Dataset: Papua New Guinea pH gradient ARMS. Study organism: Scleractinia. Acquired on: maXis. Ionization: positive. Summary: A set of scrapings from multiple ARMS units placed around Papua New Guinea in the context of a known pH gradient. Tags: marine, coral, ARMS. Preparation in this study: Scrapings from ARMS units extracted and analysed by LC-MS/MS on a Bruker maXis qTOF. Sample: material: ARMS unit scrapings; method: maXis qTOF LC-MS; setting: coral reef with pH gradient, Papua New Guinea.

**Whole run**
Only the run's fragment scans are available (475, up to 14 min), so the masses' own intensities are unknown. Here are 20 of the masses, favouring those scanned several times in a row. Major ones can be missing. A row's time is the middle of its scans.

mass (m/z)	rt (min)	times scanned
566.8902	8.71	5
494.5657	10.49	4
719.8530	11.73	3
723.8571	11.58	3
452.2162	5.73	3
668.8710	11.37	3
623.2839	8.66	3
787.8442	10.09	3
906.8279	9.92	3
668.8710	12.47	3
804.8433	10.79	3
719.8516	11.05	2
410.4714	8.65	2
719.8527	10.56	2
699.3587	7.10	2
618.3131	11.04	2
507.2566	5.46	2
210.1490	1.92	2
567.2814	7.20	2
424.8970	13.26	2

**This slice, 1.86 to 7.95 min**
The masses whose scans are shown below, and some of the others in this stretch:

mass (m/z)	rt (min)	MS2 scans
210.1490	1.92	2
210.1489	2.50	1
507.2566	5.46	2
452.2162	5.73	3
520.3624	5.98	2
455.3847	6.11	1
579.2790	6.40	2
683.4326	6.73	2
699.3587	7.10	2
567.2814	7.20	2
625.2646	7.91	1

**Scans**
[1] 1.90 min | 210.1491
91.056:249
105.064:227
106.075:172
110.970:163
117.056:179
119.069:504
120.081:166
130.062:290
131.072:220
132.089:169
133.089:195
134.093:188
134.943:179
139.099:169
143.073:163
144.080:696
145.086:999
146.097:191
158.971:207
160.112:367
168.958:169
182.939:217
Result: Ion formula probably C12H20NO2+. Much of the strong signal is not assigned to this ion.

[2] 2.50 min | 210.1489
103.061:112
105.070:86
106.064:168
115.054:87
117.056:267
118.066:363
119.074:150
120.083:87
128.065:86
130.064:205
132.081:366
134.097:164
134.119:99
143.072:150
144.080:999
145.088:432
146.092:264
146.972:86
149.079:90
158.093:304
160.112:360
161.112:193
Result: Likely formula C12H19NO2 ([M+H]+, ion C12H20NO2+). Confidence 0.78.
Fragment ions: 105.070 C8H9+ (C4H11NO2 lost) | 106.064 C7H8N+ (C5H12O2 lost) | 115.054 C9H7+ | 130.064 C9H8N+ | 132.081 C9H10N+ | 134.097 C9H12N+ (C3H8O2 lost) | 144.080 C10H10N+ | 160.112 C11H14N+
Candidates for C12H19NO2 [M+H]+, with the chance of each: 1-[2-(2-methoxyethyl)anilino]propan-2-ol, COCCc1ccccc1NCC(C)O: 0.13 | other: 0.87

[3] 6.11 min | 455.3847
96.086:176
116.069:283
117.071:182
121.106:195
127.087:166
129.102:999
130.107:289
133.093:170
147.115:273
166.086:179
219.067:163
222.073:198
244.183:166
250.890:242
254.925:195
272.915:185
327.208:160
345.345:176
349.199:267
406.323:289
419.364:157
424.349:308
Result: Ion formula probably C26H51N2O4+.

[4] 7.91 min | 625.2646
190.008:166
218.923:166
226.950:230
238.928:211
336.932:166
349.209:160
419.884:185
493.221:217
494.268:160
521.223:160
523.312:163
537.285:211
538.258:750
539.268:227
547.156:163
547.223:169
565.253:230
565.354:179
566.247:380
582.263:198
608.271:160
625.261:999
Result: Ion formula probably C35H37N4O7+.

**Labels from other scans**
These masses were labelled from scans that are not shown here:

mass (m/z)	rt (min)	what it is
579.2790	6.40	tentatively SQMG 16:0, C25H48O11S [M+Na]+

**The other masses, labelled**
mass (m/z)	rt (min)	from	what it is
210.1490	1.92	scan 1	tentatively C12H20NO2+ (the spectrum may be mixed)
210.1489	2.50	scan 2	probably C12H19NO2 [M+H]+
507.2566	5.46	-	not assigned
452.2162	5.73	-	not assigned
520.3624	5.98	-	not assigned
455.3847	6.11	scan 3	tentatively C26H51N2O4+
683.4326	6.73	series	likely a PEG-type polymer or detergent, in a series with steps of C2H4O
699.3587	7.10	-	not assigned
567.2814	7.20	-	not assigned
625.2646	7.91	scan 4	tentatively C35H37N4O7+